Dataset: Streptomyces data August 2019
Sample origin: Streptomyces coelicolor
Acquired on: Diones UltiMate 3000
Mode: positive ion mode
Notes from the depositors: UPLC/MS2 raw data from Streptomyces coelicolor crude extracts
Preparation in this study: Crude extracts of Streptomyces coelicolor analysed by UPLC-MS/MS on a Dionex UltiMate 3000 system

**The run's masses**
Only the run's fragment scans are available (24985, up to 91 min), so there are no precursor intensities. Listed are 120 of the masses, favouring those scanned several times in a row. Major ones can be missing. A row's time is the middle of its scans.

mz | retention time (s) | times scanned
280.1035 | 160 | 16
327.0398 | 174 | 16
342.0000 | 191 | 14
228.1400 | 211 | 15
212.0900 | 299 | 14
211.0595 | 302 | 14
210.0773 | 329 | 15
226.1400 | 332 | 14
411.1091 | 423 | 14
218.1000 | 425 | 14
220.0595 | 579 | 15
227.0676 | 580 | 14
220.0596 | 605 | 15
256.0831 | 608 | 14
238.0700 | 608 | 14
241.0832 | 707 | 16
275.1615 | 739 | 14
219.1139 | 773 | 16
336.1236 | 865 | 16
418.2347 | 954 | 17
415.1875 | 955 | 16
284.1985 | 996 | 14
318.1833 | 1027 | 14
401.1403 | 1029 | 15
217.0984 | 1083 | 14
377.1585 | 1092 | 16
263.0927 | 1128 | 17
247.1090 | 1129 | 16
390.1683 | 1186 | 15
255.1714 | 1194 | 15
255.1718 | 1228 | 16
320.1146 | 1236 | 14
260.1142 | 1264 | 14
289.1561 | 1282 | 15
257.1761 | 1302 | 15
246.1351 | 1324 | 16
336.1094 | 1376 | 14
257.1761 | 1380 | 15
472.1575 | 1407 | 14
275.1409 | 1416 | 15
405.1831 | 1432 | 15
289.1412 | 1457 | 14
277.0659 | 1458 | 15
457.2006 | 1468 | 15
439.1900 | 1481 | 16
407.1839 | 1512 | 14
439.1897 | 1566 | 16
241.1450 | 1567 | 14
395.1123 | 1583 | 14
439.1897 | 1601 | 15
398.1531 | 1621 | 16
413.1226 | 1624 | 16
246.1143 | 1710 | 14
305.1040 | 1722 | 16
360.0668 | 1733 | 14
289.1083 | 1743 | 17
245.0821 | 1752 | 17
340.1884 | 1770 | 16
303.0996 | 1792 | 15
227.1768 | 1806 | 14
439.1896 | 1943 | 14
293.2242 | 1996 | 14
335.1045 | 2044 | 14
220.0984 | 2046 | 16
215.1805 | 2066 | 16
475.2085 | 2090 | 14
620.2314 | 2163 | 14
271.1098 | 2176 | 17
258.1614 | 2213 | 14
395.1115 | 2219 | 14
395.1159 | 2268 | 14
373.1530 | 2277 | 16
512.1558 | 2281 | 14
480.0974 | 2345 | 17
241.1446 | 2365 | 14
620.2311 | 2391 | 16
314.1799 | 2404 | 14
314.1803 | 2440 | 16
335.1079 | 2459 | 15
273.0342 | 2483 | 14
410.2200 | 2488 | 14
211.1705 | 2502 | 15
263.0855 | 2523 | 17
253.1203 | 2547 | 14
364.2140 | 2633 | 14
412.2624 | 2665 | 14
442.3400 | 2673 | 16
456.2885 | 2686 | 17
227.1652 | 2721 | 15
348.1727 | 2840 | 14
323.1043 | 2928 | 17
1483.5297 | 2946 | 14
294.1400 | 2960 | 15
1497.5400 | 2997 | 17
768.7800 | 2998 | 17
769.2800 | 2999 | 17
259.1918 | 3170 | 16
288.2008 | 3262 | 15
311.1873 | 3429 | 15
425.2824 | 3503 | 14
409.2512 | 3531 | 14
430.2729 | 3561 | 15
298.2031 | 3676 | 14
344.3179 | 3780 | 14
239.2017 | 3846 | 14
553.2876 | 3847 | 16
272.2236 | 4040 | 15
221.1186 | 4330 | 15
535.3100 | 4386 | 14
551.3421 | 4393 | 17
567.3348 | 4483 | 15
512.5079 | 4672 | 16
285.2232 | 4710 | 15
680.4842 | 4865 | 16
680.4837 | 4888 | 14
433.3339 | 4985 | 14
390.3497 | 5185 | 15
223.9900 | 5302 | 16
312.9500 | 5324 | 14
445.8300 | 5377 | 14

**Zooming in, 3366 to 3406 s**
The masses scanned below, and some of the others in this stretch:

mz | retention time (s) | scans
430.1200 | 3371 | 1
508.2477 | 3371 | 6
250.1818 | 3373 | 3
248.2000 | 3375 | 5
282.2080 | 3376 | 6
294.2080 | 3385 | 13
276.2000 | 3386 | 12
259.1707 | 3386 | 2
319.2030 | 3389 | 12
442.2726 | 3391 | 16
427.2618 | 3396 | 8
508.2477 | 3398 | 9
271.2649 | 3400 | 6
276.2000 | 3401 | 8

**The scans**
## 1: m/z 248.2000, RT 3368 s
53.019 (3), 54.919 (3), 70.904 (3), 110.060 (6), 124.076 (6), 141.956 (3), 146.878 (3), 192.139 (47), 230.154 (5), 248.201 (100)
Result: Ion C16H26NO+, likely [M+H]+ of C16H25NO; structure open. (p = 0.76).
Fragment ions:
- 110.060: C6H8NO+
- 124.076: C7H10NO+
- 192.139: C12H18NO+
- 248.201: C16H26NO+ precursor

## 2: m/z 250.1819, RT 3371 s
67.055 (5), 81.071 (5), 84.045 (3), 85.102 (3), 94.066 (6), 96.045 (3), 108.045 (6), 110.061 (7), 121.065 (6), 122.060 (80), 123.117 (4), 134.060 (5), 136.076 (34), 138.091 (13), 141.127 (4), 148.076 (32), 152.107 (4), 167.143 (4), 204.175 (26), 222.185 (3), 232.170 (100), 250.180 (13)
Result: Ion formula C15H24NO2+; adduct and structure open. (p = 1.00).
Fragment ions:
- 67.055: C5H7+
- 81.071: C6H9+
- 94.066: C6H8N+
- 108.045: C6H6NO+
- 110.061: C6H8NO+
- 121.065: C8H9O+
- 122.060: C7H8NO+
- 134.060: C8H8NO+
- 136.076: C8H10NO+
- 138.091: C8H12NO+
- 141.127: C9H17O+
- 148.076: C9H10NO+
- 152.107: C9H14NO+
- 204.175: C14H22N+
- 232.170: C15H22NO+
- 250.180: C15H24NO2+ precursor

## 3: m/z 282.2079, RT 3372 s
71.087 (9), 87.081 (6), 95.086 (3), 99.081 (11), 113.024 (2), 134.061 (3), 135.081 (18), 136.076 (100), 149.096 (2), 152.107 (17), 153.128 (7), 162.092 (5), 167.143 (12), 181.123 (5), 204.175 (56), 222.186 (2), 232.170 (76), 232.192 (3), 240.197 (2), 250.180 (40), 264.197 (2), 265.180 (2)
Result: Ion formula C16H28NO3+; adduct and structure open. (p = 0.99).
Fragment ions:
- 87.081: C5H11O+
- 99.081: C6H11O+
- 135.081: C9H11O+
- 136.076: C8H10NO+
- 152.107: C9H14NO+
- 153.128: C10H17O+
- 167.143: C11H19O+
- 181.123: C11H17O2+
- 204.175: C14H22N+
- 232.170: C15H22NO+
- 250.180: C15H24NO2+

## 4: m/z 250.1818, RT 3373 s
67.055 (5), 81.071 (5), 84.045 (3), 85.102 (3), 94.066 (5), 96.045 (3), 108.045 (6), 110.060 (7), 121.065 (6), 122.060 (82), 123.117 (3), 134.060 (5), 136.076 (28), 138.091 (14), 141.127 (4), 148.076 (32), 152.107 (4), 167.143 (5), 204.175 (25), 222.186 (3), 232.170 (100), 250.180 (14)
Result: Ion formula C15H24NO2+; adduct and structure open. (p = 1.00).
Fragment ions:
- 67.055: C5H7+
- 81.071: C6H9+
- 94.066: C6H8N+
- 108.045: C6H6NO+
- 110.060: C6H8NO+
- 121.065: C8H9O+
- 122.060: C7H8NO+
- 134.060: C8H8NO+
- 136.076: C8H10NO+
- 138.091: C8H12NO+
- 141.127: C9H17O+
- 148.076: C9H10NO+
- 167.143: C11H19O+
- 204.175: C14H22N+
- 232.170: C15H22NO+
- 250.180: C15H24NO2+ precursor

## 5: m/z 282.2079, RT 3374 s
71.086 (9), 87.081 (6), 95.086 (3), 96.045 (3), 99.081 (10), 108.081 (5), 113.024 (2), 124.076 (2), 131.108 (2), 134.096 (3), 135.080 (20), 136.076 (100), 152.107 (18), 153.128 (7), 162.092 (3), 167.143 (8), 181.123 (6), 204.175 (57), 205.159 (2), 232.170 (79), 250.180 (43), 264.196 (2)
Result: Ion C16H28NO3+, likely [M+H]+ of C16H27NO3; structure open. (p = 0.83).
Fragment ions:
- 71.086: C5H11+
- 87.081: C5H11O+
- 99.081: C6H11O+
- 108.081: C7H10N+
- 135.080: C9H11O+
- 136.076: C8H10NO+
- 152.107: C9H14NO+
- 153.128: C10H17O+
- 167.143: C11H19O+
- 181.123: C11H17O2+
- 204.175: C14H22N+
- 232.170: C15H22NO+
- 250.180: C15H24NO2+

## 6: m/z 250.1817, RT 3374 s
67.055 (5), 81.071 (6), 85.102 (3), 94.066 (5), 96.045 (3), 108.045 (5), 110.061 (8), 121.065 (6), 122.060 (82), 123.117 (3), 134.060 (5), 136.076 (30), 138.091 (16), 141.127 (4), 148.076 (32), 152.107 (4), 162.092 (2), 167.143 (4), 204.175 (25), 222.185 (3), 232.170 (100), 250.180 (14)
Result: Ion formula C15H24NO2+; adduct and structure open. (p = 1.00).
Fragment ions:
- 67.055: C5H7+
- 81.071: C6H9+
- 94.066: C6H8N+
- 108.045: C6H6NO+
- 110.061: C6H8NO+
- 121.065: C8H9O+
- 122.060: C7H8NO+
- 134.060: C8H8NO+
- 136.076: C8H10NO+
- 138.091: C8H12NO+
- 148.076: C9H10NO+
- 167.143: C11H19O+
- 204.175: C14H22N+
- 232.170: C15H22NO+
- 250.180: C15H24NO2+ precursor

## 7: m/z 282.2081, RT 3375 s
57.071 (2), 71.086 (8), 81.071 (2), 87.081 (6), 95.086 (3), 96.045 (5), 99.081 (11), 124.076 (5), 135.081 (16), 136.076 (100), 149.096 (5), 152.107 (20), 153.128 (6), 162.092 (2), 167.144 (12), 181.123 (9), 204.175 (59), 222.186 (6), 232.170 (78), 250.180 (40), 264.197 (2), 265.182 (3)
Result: Ion formula C16H28NO3+; adduct and structure open. (p = 0.99).
Fragment ions:
- 71.086: C5H11+
- 87.081: C5H11O+
- 96.045: C5H6NO+
- 99.081: C6H11O+
- 124.076: C7H10NO+
- 135.081: C9H11O+
- 136.076: C8H10NO+
- 149.096: C10H13O+
- 152.107: C9H14NO+
- 153.128: C10H17O+
- 167.144: C11H19O+
- 181.123: C11H17O2+
- 204.175: C14H22N+
- 222.186: C14H24NO+
- 232.170: C15H22NO+
- 250.180: C15H24NO2+

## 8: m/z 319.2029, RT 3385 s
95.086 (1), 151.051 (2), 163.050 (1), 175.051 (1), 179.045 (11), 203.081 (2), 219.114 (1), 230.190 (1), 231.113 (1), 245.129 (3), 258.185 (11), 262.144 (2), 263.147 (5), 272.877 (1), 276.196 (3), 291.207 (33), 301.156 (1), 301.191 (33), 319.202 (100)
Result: Ion C18H27N2O3+, likely [M+H]+ of C18H26N2O3; structure open. (p = 0.74).
Fragment ions:
- 151.051: C7H7N2O2+
- 179.045: C8H7N2O3+
- 203.081: C11H11N2O2+
- 245.129: C14H17N2O2+
- 258.185: C17H24NO+
- 262.144: C15H20NO3+
- 276.196: C17H26NO2+
- 291.207: C17H27N2O2+
- 301.191: C18H25N2O2+
- 319.202: C18H27N2O3+ precursor

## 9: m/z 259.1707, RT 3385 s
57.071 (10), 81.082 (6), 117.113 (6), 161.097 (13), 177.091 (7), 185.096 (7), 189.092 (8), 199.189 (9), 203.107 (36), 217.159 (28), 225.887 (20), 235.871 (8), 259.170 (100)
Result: Ion formula C17H23O2+; adduct and structure open. (p = 0.92).
Fragment ions:
- 57.071: C4H9+
- 161.097: C11H13O+
- 177.091: C11H13O2+
- 185.096: C13H13O+
- 189.092: C12H13O2+
- 203.107: C13H15O2+
- 217.159: C15H21O+
- 259.170: C17H23O2+ precursor

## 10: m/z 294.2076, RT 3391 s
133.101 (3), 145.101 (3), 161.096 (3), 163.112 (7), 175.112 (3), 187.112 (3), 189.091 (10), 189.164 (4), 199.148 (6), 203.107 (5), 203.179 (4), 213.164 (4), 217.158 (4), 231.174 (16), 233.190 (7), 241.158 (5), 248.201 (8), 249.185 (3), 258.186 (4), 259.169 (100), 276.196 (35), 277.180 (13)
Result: Ion formula C17H28NO3+; adduct and structure open. (p = 0.99).
Fragment ions:
- 163.112: C11H15O+
- 199.148: C15H19+
- 203.179: C15H23+
- 213.164: C16H21+
- 231.174: C16H23O+
- 233.190: C16H25O+
- 241.158: C17H21O+
- 248.201: C16H26NO+
- 259.169: C17H23O2+
- 276.196: C17H26NO2+
- 277.180: C17H25O3+

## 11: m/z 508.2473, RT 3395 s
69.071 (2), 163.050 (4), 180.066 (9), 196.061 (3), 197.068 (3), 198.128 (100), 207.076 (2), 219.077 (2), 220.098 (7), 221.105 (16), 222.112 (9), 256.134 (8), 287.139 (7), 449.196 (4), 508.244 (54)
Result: Ion C28H34N3O6+, likely [M+H]+ of C28H33N3O6; structure open. (p = 0.87).
Fragment ions:
- 180.066: C9H10NO3+
- 198.128: C14H16N+
- 220.098: C12H14NO3+
- 221.105: C12H15NO3+•
- 222.112: C12H16NO3+
- 256.134: C16H18NO2+
- 287.139: C16H19N2O3+
- 508.244: C28H34N3O6+ precursor

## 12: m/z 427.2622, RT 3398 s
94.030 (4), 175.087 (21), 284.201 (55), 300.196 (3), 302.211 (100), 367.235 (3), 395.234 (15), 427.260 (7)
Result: Ion C25H35N2O4+, likely [M+H]+ of C25H34N2O4; structure open. (p = 0.89).
Fragment ions:
- 175.087: C10H11N2O+
- 284.201: C19H26NO+
- 302.211: C19H28NO2+
- 395.234: C24H31N2O3+
- 427.260: C25H35N2O4+ precursor

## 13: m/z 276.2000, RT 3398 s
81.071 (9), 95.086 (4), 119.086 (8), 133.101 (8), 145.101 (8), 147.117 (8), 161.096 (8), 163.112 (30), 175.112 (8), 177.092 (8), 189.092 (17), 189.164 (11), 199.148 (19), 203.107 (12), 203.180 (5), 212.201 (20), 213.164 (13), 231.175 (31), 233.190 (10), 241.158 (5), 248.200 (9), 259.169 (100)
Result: No formula scored well. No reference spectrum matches.

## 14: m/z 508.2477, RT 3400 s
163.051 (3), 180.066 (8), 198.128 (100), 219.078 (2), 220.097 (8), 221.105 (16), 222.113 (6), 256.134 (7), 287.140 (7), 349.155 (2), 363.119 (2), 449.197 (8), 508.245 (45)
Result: Ion C28H34N3O6+, likely [M+H]+ of C28H33N3O6; structure open. (p = 0.87).
Fragment ions:
- 180.066: C9H10NO3+
- 198.128: C14H16N+
- 220.097: C12H14NO3+
- 221.105: C12H15NO3+•
- 222.113: C12H16NO3+
- 256.134: C16H18NO2+
- 287.140: C16H19N2O3+
- 449.197: C27H29O6+
- 508.245: C28H34N3O6+ precursor

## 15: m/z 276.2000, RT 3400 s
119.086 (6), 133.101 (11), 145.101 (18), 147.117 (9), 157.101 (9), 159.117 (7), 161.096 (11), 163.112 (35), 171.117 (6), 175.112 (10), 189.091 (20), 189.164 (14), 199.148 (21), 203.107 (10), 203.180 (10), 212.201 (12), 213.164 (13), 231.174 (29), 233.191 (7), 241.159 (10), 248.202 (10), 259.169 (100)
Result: No formula scored well. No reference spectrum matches.

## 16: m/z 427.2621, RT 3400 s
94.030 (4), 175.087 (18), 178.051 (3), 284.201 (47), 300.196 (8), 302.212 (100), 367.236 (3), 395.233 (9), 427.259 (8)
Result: Ion C25H35N2O4+, likely [M+H]+ of C25H34N2O4; structure open. (p = 0.89).
Fragment ions:
- 175.087: C10H11N2O+
- 284.201: C19H26NO+
- 300.196: C19H26NO2+
- 302.212: C19H28NO2+
- 395.233: C24H31N2O3+
- 427.259: C25H35N2O4+ precursor

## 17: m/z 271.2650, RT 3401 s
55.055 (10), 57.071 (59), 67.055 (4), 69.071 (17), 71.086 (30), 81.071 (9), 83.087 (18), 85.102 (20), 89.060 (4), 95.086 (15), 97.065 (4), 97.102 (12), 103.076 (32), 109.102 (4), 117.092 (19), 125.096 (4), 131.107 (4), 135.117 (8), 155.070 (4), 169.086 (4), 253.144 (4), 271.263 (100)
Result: Ion C17H35O2+, likely [M+H]+ of C17H34O2; structure open. (p = 0.98).
Ranked candidates for C17H34O2 [M+H]+:
- Methyl hexadecanoate, CCCCCCCCCCCCCCCC(=O)OC (38%)
- other (62%)
Fragment ions:
- 55.055: C4H7+
- 57.071: C4H9+
- 67.055: C5H7+
- 69.071: C5H9+
- 71.086: C5H11+
- 81.071: C6H9+
- 83.087: C6H11+
- 85.102: C6H13+
- 95.086: C7H11+
- 97.065: C6H9O+
- 97.102: C7H13+
- 103.076: C5H11O2+
- 109.102: C8H13+
- 117.092: C6H13O2+
- 125.096: C8H13O+
- 131.107: C7H15O2+
- 135.117: C10H15+
- 271.263: C17H35O2+ precursor

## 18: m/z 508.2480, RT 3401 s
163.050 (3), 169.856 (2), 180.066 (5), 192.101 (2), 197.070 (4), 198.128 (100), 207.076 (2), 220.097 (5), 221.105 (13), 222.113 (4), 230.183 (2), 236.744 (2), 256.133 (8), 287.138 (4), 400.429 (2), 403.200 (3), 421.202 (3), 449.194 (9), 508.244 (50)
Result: Ion C28H34N3O6+, likely [M+H]+ of C28H33N3O6; structure open. (p = 0.86).
Fragment ions:
- 180.066: C9H10NO3+
- 198.128: C14H16N+
- 220.097: C12H14NO3+
- 221.105: C12H15NO3+•
- 256.133: C16H18NO2+
- 508.244: C28H34N3O6+ precursor

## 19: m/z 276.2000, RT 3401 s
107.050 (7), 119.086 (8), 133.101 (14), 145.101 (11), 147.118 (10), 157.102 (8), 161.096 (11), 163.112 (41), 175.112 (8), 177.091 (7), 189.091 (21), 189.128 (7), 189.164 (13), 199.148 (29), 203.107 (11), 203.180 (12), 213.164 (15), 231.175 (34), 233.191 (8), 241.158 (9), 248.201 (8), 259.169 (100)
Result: No formula scored well. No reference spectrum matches.

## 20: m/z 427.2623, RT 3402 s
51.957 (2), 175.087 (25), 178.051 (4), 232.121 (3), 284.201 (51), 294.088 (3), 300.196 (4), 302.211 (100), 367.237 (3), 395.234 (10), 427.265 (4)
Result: Ion C25H35N2O4+, likely [M+H]+ of C25H34N2O4; structure open. (p = 0.89).
Fragment ions:
- 175.087: C10H11N2O+
- 178.051: C9H8NO3+
- 284.201: C19H26NO+
- 300.196: C19H26NO2+
- 302.211: C19H28NO2+
- 395.234: C24H31N2O3+
- 427.265: C25H35N2O4+ precursor

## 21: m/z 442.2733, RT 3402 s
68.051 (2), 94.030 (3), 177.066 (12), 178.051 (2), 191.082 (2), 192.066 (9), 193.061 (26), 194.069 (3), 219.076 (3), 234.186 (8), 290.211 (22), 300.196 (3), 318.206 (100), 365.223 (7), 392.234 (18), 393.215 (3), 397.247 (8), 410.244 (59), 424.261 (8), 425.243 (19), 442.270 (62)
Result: Ion formula C25H36N3O4+; adduct and structure open. (p = 0.99).
Fragment ions:
- 177.066: C9H9N2O2+
- 192.066: C10H10NO3+
- 193.061: C9H9N2O3+
- 234.186: C15H24NO+
- 290.211: C18H28NO2+
- 318.206: C19H28NO3+
- 365.223: C23H29N2O2+
- 392.234: C24H30N3O2+
- 397.247: C24H33N2O3+
- 410.244: C24H32N3O3+
- 424.261: C25H34N3O3+
- 425.243: C25H33N2O4+
- 442.270: C25H36N3O4+ precursor

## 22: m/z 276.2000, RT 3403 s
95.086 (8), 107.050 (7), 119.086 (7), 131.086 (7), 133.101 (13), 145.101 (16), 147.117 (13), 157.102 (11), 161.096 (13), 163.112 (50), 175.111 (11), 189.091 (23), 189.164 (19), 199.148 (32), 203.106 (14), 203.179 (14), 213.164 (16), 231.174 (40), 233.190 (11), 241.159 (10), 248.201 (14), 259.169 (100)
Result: No formula scored well. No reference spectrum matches.

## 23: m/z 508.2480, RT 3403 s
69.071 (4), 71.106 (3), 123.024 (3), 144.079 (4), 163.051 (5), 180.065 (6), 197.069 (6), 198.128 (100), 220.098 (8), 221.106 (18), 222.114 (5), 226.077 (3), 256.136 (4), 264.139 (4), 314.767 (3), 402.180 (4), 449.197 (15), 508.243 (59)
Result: Ion C28H34N3O6+, likely [M+H]+ of C28H33N3O6; structure open. (p = 0.85).
Fragment ions:
- 69.071: C5H9+
- 163.051: C8H7N2O2+
- 180.065: C9H10NO3+
- 198.128: C14H16N+
- 220.098: C12H14NO3+
- 221.106: C12H15NO3+•
- 222.114: C12H16NO3+
- 402.180: C24H24N3O3+
- 449.197: C27H29O6+
- 508.243: C28H34N3O6+ precursor

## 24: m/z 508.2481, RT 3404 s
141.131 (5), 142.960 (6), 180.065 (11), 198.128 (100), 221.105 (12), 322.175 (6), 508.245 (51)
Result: Ion C28H34N3O6+, likely [M+H]+ of C28H33N3O6; structure open. A better scan would help confirm this. (p = 0.81).
Fragment ions:
- 198.128: C14H16N+
- 221.105: C12H15NO3+•
- 508.245: C28H34N3O6+ precursor

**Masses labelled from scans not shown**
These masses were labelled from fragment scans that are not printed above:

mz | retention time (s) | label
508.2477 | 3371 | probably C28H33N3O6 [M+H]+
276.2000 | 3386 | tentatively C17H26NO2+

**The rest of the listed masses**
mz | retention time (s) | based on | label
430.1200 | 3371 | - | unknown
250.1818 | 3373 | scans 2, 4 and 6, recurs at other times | C15H24NO2+ (perhaps background, or a peak's tail)
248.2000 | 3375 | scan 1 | probably C16H25NO [M+H]+
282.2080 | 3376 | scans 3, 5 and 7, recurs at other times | probably C16H27NO3 [M+H]+ (perhaps background, or a peak's tail)
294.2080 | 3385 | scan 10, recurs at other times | C17H28NO3+ (perhaps background, or a peak's tail)
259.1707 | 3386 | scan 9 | C17H23O2+
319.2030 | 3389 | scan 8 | probably C18H26N2O3 [M+H]+
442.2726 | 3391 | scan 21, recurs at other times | C25H36N3O4+ (perhaps background, or a peak's tail)
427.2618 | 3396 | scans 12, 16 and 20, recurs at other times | probably C25H34N2O4 [M+H]+ (perhaps background, or a peak's tail)
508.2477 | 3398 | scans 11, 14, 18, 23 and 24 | probably C28H33N3O6 [M+H]+
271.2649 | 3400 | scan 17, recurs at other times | probably C17H34O2 [M+H]+ (perhaps background, or a peak's tail)
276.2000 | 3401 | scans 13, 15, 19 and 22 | unknown